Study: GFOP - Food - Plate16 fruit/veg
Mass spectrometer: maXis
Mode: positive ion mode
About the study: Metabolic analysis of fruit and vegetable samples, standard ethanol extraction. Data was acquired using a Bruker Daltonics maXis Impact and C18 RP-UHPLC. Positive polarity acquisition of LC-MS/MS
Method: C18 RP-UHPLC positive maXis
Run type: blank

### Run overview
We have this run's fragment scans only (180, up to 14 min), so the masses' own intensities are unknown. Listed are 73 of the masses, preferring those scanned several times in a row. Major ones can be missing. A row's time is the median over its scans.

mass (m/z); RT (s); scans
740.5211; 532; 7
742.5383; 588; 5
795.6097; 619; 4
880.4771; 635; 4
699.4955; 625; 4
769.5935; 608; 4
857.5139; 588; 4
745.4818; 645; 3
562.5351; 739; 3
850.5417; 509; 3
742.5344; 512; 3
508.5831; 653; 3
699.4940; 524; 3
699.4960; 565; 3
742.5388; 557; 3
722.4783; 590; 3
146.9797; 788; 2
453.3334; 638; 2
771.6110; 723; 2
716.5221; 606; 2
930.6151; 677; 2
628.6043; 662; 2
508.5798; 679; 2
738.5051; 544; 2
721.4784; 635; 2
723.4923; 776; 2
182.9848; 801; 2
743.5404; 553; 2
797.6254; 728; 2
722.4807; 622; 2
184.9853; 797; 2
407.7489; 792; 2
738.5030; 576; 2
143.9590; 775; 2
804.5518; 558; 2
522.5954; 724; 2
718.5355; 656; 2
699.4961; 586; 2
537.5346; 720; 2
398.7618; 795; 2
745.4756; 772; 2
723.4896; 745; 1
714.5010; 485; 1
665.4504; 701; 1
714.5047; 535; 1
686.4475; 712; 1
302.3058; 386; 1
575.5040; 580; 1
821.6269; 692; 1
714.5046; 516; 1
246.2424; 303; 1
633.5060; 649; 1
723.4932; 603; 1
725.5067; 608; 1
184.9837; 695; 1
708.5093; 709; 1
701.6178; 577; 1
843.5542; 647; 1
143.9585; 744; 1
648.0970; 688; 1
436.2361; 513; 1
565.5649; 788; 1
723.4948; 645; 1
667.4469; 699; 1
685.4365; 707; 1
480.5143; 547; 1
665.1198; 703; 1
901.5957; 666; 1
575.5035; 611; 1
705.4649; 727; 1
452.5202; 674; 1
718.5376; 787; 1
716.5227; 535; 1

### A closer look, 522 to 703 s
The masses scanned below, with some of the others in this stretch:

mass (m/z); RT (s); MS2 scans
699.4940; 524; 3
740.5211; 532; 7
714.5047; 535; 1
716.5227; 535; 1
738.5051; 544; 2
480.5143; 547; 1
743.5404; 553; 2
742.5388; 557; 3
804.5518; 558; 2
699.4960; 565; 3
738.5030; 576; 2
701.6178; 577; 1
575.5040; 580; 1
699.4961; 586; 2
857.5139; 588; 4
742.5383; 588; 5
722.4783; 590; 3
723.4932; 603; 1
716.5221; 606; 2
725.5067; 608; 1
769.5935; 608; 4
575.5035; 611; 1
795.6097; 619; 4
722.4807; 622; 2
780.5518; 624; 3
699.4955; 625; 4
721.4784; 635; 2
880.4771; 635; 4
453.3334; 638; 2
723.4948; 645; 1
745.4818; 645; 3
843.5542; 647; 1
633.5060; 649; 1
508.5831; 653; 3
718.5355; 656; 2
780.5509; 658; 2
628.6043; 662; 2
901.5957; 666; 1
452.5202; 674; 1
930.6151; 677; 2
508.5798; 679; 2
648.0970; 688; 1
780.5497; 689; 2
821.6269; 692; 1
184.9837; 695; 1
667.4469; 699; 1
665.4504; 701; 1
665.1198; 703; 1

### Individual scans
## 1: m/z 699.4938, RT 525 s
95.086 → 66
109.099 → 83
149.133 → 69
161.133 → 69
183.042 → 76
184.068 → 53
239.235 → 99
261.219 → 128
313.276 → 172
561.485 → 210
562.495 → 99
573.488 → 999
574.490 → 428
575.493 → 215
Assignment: [M+H]+ of C39H71O8P; a weak lead is CCC=CCC=CCC=CCCCCCCCC(=O)OC(COC(=O)CCCCCCCCCCCCCCC)COP(=O)(O)OCC or something close to it. Class: Glycerophospholipids.
Peak assignments:
  m/z 95.086 C7H11+
  m/z 149.133 C11H17+
  m/z 161.133 C12H17+
  m/z 183.042 C5H12O5P+
  m/z 561.485 C36H65O4+
  m/z 573.488 C37H65O4+

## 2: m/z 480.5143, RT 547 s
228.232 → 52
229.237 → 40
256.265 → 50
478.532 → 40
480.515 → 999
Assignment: Likely formula C32H65NO ([M+H]+, ion C32H66NO+).

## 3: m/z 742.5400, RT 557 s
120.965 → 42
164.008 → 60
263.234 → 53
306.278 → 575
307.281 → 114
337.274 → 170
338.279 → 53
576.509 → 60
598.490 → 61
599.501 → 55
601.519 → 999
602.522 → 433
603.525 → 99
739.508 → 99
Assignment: Lipid: PE 36:3 (C41H76NO8P, [M+H]+). Sum composition; the individual chains are not resolved.
Peak assignments:
  m/z 306.278 C20H36NO+
  m/z 337.274 C21H37O3+
  m/z 576.509 C33H71NO4P+
  m/z 599.501 C39H67O4+
  m/z 601.519 C39H69O4+

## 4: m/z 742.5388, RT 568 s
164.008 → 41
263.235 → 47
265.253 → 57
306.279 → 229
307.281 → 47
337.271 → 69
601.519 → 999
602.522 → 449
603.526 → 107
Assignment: Level 3: PE 36:3 | C41H76NO8P | [M+H]+. Sum composition; the individual chains are not resolved.
Peak assignments:
  m/z 265.253 C18H33O+
  m/z 306.279 C20H36NO+
  m/z 601.519 C39H69O4+

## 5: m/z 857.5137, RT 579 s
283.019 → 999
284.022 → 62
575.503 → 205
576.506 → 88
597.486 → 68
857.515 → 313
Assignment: Likely formula C43H79O13P ([M+Na]+, ion C43H79NaO13P+). Class: Glycerophospholipids.
Peak assignments:
  m/z 283.019 C6H13NaO9P+
  m/z 857.515 C43H79NaO13P+ (precursor)

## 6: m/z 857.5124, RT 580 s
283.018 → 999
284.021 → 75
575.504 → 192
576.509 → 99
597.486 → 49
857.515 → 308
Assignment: Likely formula C43H79O13P ([M+Na]+, ion C43H79NaO13P+). Class: Glycerophospholipids.
Peak assignments:
  m/z 283.018 C6H13NaO9P+
  m/z 857.515 C43H79NaO13P+ (precursor)

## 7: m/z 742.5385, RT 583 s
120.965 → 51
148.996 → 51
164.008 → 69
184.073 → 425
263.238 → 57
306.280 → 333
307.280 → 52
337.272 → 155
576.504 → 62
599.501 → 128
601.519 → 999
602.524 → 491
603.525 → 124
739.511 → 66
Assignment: Composition C41H77NO8P+; not identified further. Class: Glycerophospholipids.
Peak assignments:
  m/z 184.073 C5H15NO4P+
  m/z 263.238 C18H31O+
  m/z 306.280 C20H36NO+
  m/z 337.272 C21H37O3+
  m/z 599.501 C39H67O4+
  m/z 601.519 C39H69O4+

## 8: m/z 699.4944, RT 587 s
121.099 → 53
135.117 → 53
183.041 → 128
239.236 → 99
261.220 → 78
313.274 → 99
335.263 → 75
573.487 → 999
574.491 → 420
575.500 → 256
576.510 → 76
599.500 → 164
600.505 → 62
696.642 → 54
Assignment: [M+H]+ of C39H71O8P; a weak lead is CCC=CCC=CCC=CCCCCCCCC(=O)OC(COC(=O)CCCCCCCCCCCCCCC)COP(=O)(O)OCC or something close to it. Class: Glycerophospholipids.
Peak assignments:
  m/z 135.117 C10H15+
  m/z 183.041 C5H12O5P+
  m/z 239.236 C16H31O+
  m/z 261.220 C18H29O+
  m/z 313.274 C19H37O3+
  m/z 573.487 C37H65O4+
  m/z 575.500 C37H67O4+
  m/z 599.500 C39H67O4+

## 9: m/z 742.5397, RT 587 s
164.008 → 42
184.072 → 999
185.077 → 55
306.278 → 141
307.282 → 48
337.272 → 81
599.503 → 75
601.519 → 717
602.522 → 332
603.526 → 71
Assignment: Composition C41H77NO8P+; not identified further. Class: Glycerophospholipids.
Peak assignments:
  m/z 184.072 C5H15NO4P+
  m/z 306.278 C20H36NO+
  m/z 337.272 C21H37O3+
  m/z 599.503 C39H67O4+
  m/z 601.519 C39H69O4+

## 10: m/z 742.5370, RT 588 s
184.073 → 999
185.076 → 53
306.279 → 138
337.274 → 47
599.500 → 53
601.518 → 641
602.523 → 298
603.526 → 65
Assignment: Composition C41H77NO8P+; not identified further. Class: Glycerophospholipids.
Peak assignments:
  m/z 184.073 C5H15NO4P+
  m/z 306.279 C20H36NO+
  m/z 337.274 C21H37O3+
  m/z 599.500 C39H67O4+
  m/z 601.518 C39H69O4+

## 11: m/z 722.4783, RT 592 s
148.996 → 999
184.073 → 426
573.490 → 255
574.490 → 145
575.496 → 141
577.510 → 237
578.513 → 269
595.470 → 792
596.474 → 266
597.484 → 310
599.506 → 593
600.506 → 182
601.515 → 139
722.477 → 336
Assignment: Not annotated.

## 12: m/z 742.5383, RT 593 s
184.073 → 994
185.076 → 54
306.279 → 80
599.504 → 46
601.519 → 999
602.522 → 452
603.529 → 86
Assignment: Composition C41H77NO8P+; not identified further. Class: Glycerophospholipids.
Peak assignments:
  m/z 184.073 C5H15NO4P+
  m/z 306.279 C20H36NO+
  m/z 599.504 C39H67O4+
  m/z 601.519 C39H69O4+

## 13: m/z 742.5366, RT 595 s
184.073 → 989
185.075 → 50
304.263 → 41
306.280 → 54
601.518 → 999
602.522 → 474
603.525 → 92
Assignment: Composition C41H77NO8P+; not identified further. Class: Glycerophospholipids.
Peak assignments:
  m/z 184.073 C5H15NO4P+
  m/z 304.263 C20H34NO+
  m/z 306.280 C20H36NO+
  m/z 601.518 C39H69O4+

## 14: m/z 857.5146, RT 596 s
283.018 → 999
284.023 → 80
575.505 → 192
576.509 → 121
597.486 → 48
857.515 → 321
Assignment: Likely formula C43H79O13P ([M+Na]+, ion C43H79NaO13P+). Class: Glycerophospholipids.
Peak assignments:
  m/z 283.018 C6H13NaO9P+
  m/z 575.505 C37H67O4+
  m/z 857.515 C43H79NaO13P+ (precursor)

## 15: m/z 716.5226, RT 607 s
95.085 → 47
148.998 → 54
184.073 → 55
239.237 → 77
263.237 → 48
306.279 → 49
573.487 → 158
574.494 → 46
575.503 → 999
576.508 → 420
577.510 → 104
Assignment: Composition C39H75NO8P+; not identified further. Class: Glycerophospholipids.
Peak assignments:
  m/z 95.085 C7H11+
  m/z 184.073 C5H15NO4P+
  m/z 239.237 C16H31O+
  m/z 263.237 C18H31O+
  m/z 306.279 C20H36NO+
  m/z 573.487 C37H65O4+
  m/z 574.494 C33H69NO4P+
  m/z 575.503 C37H67O4+

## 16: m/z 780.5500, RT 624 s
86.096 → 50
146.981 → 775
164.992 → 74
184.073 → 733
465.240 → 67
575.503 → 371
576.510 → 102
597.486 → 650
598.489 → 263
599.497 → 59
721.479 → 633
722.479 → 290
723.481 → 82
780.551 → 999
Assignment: Composition C42H80NNaO8P+; not identified further. Class: Glycerophospholipids.
Peak assignments:
  m/z 86.096 C5H12N+
  m/z 146.981 C2H5NaO4P+
  m/z 164.992 C2H7NaO5P+
  m/z 721.479 C39H71NaO8P+ loss of C3H9N
  m/z 780.551 C42H80NNaO8P+ (precursor)

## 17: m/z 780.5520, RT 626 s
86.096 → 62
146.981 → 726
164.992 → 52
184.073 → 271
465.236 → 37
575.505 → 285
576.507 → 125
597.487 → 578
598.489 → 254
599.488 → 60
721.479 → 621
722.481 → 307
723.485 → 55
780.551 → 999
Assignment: Likely formula C42H80NO8P ([M+Na]+, ion C42H80NNaO8P+). Class: Glycerophospholipids.
Peak assignments:
  m/z 86.096 C5H12N+
  m/z 146.981 C2H5NaO4P+
  m/z 164.992 C2H7NaO5P+
  m/z 465.236 C23H39NaO6P+
  m/z 721.479 C39H71NaO8P+ loss of C3H9N
  m/z 780.551 C42H80NNaO8P+ (precursor)

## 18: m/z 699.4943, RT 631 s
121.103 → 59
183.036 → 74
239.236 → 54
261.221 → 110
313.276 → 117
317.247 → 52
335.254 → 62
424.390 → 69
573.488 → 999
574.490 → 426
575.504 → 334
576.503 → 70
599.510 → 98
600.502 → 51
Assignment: [M+H]+ of C39H71O8P; a weak lead is CCC=CCC=CCC=CCCCCCCCC(=O)OC(COC(=O)CCCCCCCCCCCCCCC)COP(=O)(O)OCC or something close to it. Class: Glycerophospholipids.
Peak assignments:
  m/z 239.236 C16H31O+
  m/z 261.221 C18H29O+
  m/z 317.247 C21H33O2+
  m/z 573.488 C37H65O4+
  m/z 575.504 C37H67O4+

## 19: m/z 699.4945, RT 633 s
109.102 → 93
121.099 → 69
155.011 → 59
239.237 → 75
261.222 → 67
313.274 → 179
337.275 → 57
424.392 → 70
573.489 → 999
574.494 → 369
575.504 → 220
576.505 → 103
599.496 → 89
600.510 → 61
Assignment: [M+H]+ of C39H71O8P; a weak lead is CCC=CCC=CCC=CCCCCCCCC(=O)OC(COC(=O)CCCCCCCCCCCCCCC)COP(=O)(O)OCC or something close to it. Class: Glycerophospholipids.
Peak assignments:
  m/z 109.102 C8H13+
  m/z 155.011 C3H8O5P+
  m/z 239.237 C16H31O+
  m/z 261.222 C18H29O+
  m/z 313.274 C19H37O3+
  m/z 337.275 C21H37O3+
  m/z 573.489 C37H65O4+
  m/z 575.504 C37H67O4+

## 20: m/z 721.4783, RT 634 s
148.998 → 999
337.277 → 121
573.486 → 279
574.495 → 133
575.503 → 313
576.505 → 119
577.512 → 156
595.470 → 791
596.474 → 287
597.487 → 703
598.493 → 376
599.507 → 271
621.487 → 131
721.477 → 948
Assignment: Likely formula C39H71O8P ([M+Na]+, ion C39H71NaO8P+). Class: Glycerophospholipids.
Peak assignments:
  m/z 148.998 C2H7NaO4P+
  m/z 597.487 C37H66NaO4+
  m/z 598.493 C37H67NaO4+•
  m/z 721.477 C39H71NaO8P+ (precursor)

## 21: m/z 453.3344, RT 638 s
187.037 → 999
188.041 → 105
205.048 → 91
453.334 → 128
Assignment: Best ion formula, uncertain: C28H46NaO3+.
Candidates for C28H46O3 [M+Na]+, with the chance of each:
  Cc1c(O)cc2c(c1C=O)OC(C)(CCCC(C)CCCC(C)CCCC(C)C)CC2, p=0.11
  Cc1cc(O)c(C=O)c2c1OC(C)(CCCC(C)CCCC(C)CCCC(C)C)CC2, p=0.10
  CC(=O)c1c(O)ccc2c1OC(C)(CCCC(C)CCCC(C)CCCC(C)C)CC2, p=0.06
  CC(=O)c1cc2c(cc1O)OC(C)(CCCC(C)CCCC(C)CCCC(C)C)CC2, p=0.04
  none of these, p=0.69
Peak assignments:
  m/z 187.037 C9H8NaO3+
  m/z 453.334 C28H46NaO3+ (precursor)

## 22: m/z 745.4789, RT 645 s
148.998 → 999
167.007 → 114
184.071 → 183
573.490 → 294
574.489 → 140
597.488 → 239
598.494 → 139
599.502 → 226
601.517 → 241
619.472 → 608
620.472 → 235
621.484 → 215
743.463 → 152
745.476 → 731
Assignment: Likely formula C41H71O8P ([M+Na]+, ion C41H71NaO8P+).
Candidates for C41H71O8P [M+Na]+, with the chance of each:
  CCC=CCC=CCC=CCCCCCCCC(=O)OC(COC(=O)CCCCCCCC=CCC=CCCCCC)COP(=O)(O)OCC, p=0.47
  CCC=CCC=CCC=CCCCCCCCCCC(=O)OC(COC(=O)CCCCCCCC=CCC=CCCC)COP(=O)(O)OCC, p=0.03
  none of these, p=0.50
Peak assignments:
  m/z 148.998 C2H7NaO4P+
  m/z 167.007 C2H9NaO5P+
  m/z 573.490 C37H65O4+
  m/z 597.488 C39H65O4+
  m/z 621.484 C39H66NaO4+
  m/z 745.476 C41H71NaO8P+ (precursor)

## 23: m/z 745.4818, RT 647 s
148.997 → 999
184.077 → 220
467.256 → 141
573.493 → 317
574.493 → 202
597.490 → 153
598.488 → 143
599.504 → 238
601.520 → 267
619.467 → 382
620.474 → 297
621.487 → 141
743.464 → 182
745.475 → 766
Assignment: Likely formula C41H71O8P ([M+Na]+, ion C41H71NaO8P+).
Candidates for C41H71O8P [M+Na]+, with the chance of each:
  CCC=CCC=CCC=CCCCCCCCC(=O)OC(COC(=O)CCCCCCCC=CCC=CCCCCC)COP(=O)(O)OCC, p=0.47
  CCC=CCC=CCC=CCCCCCCCCCC(=O)OC(COC(=O)CCCCCCCC=CCC=CCCC)COP(=O)(O)OCC, p=0.03
  none of these, p=0.50
Peak assignments:
  m/z 148.997 C2H7NaO4P+
  m/z 597.490 C39H65O4+
  m/z 601.520 C39H69O4+
  m/z 621.487 C39H66NaO4+
  m/z 745.475 C41H71NaO8P+ (precursor)

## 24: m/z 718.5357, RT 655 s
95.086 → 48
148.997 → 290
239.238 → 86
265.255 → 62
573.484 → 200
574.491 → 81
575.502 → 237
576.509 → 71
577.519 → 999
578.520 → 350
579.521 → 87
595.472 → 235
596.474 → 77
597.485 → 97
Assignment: Level 3: PE 34:1 | C39H76NO8P | [M+H]+.
Peak assignments:
  m/z 95.086 C7H11+
  m/z 239.238 C16H31O+
  m/z 573.484 C37H65O4+
  m/z 575.502 C37H67O4+
  m/z 576.509 C33H71NO4P+
  m/z 577.519 C37H69O4+
  m/z 597.485 C32H70O7P+

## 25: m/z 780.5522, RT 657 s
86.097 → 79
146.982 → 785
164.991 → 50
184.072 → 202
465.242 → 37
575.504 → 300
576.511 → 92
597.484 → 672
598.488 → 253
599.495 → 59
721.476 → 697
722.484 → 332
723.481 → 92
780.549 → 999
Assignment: Likely formula C42H80NO8P ([M+Na]+, ion C42H80NNaO8P+). Class: Glycerophospholipids.
Peak assignments:
  m/z 86.097 C5H12N+
  m/z 146.982 C2H5NaO4P+
  m/z 575.504 C37H67O4+
  m/z 721.476 C39H71NaO8P+ loss of C3H9N
  m/z 722.484 C39H72NaO8P+•
  m/z 780.549 C42H80NNaO8P+ (precursor)

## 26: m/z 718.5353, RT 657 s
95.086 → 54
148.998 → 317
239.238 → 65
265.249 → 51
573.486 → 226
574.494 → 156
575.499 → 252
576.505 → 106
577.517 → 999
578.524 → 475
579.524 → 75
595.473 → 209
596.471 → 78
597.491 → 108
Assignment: Level 3: PE 34:1 | C39H76NO8P | [M+H]+. Only the total of carbons and double bonds is known.
Peak assignments:
  m/z 95.086 C7H11+
  m/z 573.486 C37H65O4+
  m/z 574.494 C33H69NO4P+
  m/z 577.517 C37H69O4+
  m/z 578.524 C33H73NO4P+

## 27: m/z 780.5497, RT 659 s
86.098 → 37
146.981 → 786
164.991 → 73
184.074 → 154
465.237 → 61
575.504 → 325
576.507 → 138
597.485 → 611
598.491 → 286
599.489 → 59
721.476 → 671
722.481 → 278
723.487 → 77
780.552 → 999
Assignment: Likely formula C42H80NO8P ([M+Na]+, ion C42H80NNaO8P+). Class: Glycerophospholipids.
Peak assignments:
  m/z 146.981 C2H5NaO4P+
  m/z 465.237 C23H39NaO6P+
  m/z 575.504 C37H67O4+
  m/z 721.476 C39H71NaO8P+ loss of C3H9N
  m/z 780.552 C42H80NNaO8P+ (precursor)

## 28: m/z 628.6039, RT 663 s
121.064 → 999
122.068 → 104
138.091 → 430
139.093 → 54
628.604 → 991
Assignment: Ranked ion formulas (unconfirmed): C42H78NO2+, score 0.85. If C42H78NO2+: assigned product ions: 138.091 C8H12NO+, 121.064 C8H9O+.

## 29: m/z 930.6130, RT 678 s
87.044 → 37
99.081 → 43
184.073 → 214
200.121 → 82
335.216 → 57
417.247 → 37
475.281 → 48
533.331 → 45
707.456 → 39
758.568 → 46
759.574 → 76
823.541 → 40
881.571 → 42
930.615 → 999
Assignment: Low-mass fragments fit 99.081 C6H11O+, 87.044 C4H7O2+.

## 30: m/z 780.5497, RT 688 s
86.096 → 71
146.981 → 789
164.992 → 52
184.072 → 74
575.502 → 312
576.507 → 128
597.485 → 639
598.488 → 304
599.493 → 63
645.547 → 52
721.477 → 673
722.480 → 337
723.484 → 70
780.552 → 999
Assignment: Likely formula C42H80NO8P ([M+Na]+, ion C42H80NNaO8P+). Class: Glycerophospholipids.
Peak assignments:
  m/z 86.096 C5H12N+
  m/z 146.981 C2H5NaO4P+
  m/z 164.992 C2H7NaO5P+
  m/z 645.547 C41H73O5+
  m/z 721.477 C39H71NaO8P+ loss of C3H9N
  m/z 780.552 C42H80NNaO8P+ (precursor)

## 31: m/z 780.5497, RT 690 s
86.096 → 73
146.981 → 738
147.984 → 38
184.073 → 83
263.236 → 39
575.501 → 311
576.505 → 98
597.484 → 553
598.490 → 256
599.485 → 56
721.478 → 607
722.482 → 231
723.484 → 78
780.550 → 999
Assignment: Likely formula C42H80NO8P ([M+Na]+, ion C42H80NNaO8P+). Class: Glycerophospholipids.
Peak assignments:
  m/z 86.096 C5H12N+
  m/z 146.981 C2H5NaO4P+
  m/z 263.236 C18H31O+
  m/z 721.478 C39H71NaO8P+ loss of C3H9N
  m/z 780.550 C42H80NNaO8P+ (precursor)

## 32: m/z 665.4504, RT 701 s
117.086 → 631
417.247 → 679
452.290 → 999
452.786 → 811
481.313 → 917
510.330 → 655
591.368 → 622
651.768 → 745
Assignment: Best ion formula, uncertain: C42H64O4P+. What was isolated is the M+2 isotope of that ion.

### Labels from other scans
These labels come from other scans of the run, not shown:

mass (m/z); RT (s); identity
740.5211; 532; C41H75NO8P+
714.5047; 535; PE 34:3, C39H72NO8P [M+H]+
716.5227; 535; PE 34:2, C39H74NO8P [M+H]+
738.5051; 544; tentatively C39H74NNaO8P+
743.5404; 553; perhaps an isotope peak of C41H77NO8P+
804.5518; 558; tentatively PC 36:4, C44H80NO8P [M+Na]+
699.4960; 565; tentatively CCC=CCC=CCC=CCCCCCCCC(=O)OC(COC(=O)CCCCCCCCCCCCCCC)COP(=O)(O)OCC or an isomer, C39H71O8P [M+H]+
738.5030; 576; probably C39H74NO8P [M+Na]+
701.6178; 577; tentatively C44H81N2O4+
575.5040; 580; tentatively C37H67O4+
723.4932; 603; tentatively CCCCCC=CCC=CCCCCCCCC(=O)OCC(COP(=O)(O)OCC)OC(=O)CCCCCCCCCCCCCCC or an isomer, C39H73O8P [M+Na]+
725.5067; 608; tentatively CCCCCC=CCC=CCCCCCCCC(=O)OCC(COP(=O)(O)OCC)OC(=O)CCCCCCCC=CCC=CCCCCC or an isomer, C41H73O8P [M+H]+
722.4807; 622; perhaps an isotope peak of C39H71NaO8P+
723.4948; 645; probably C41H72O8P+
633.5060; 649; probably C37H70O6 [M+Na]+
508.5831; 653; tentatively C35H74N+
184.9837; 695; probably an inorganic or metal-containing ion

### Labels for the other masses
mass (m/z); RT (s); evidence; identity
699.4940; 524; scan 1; tentatively CCC=CCC=CCC=CCCCCCCCC(=O)OC(COC(=O)CCCCCCCCCCCCCCC)COP(=O)(O)OCC or an isomer, C39H71O8P [M+H]+
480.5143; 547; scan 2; probably C32H65NO [M+H]+
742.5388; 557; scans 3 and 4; PE 36:3, C41H76NO8P [M+H]+
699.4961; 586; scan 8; tentatively CCC=CCC=CCC=CCCCCCCCC(=O)OC(COC(=O)CCCCCCCCCCCCCCC)COP(=O)(O)OCC or an isomer, C39H71O8P [M+H]+
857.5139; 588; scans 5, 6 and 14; probably C43H79O13P [M+Na]+
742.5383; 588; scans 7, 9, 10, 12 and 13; C41H77NO8P+
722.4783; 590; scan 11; unlabelled
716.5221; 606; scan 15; C39H75NO8P+
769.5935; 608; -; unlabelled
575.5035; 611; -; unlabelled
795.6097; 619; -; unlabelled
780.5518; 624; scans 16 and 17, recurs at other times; probably C42H80NO8P [M+Na]+ (perhaps background, or a peak's tail)
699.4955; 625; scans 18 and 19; tentatively CCC=CCC=CCC=CCCCCCCCC(=O)OC(COC(=O)CCCCCCCCCCCCCCC)COP(=O)(O)OCC or an isomer, C39H71O8P [M+H]+
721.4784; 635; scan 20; probably C39H71O8P [M+Na]+
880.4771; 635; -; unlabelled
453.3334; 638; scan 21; tentatively C28H46NaO3+
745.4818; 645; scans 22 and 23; probably C41H71O8P [M+Na]+
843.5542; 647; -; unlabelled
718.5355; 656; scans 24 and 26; PE 34:1, C39H76NO8P [M+H]+
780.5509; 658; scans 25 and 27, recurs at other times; probably C42H80NO8P [M+Na]+ (perhaps background, or a peak's tail)
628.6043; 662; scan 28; unlabelled
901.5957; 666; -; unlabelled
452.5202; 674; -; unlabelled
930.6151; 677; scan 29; unlabelled
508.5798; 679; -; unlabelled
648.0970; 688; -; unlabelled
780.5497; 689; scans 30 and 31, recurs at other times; probably C42H80NO8P [M+Na]+ (perhaps background, or a peak's tail)
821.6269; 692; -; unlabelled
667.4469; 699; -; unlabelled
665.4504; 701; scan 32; perhaps an isotope peak of C42H64O4P+
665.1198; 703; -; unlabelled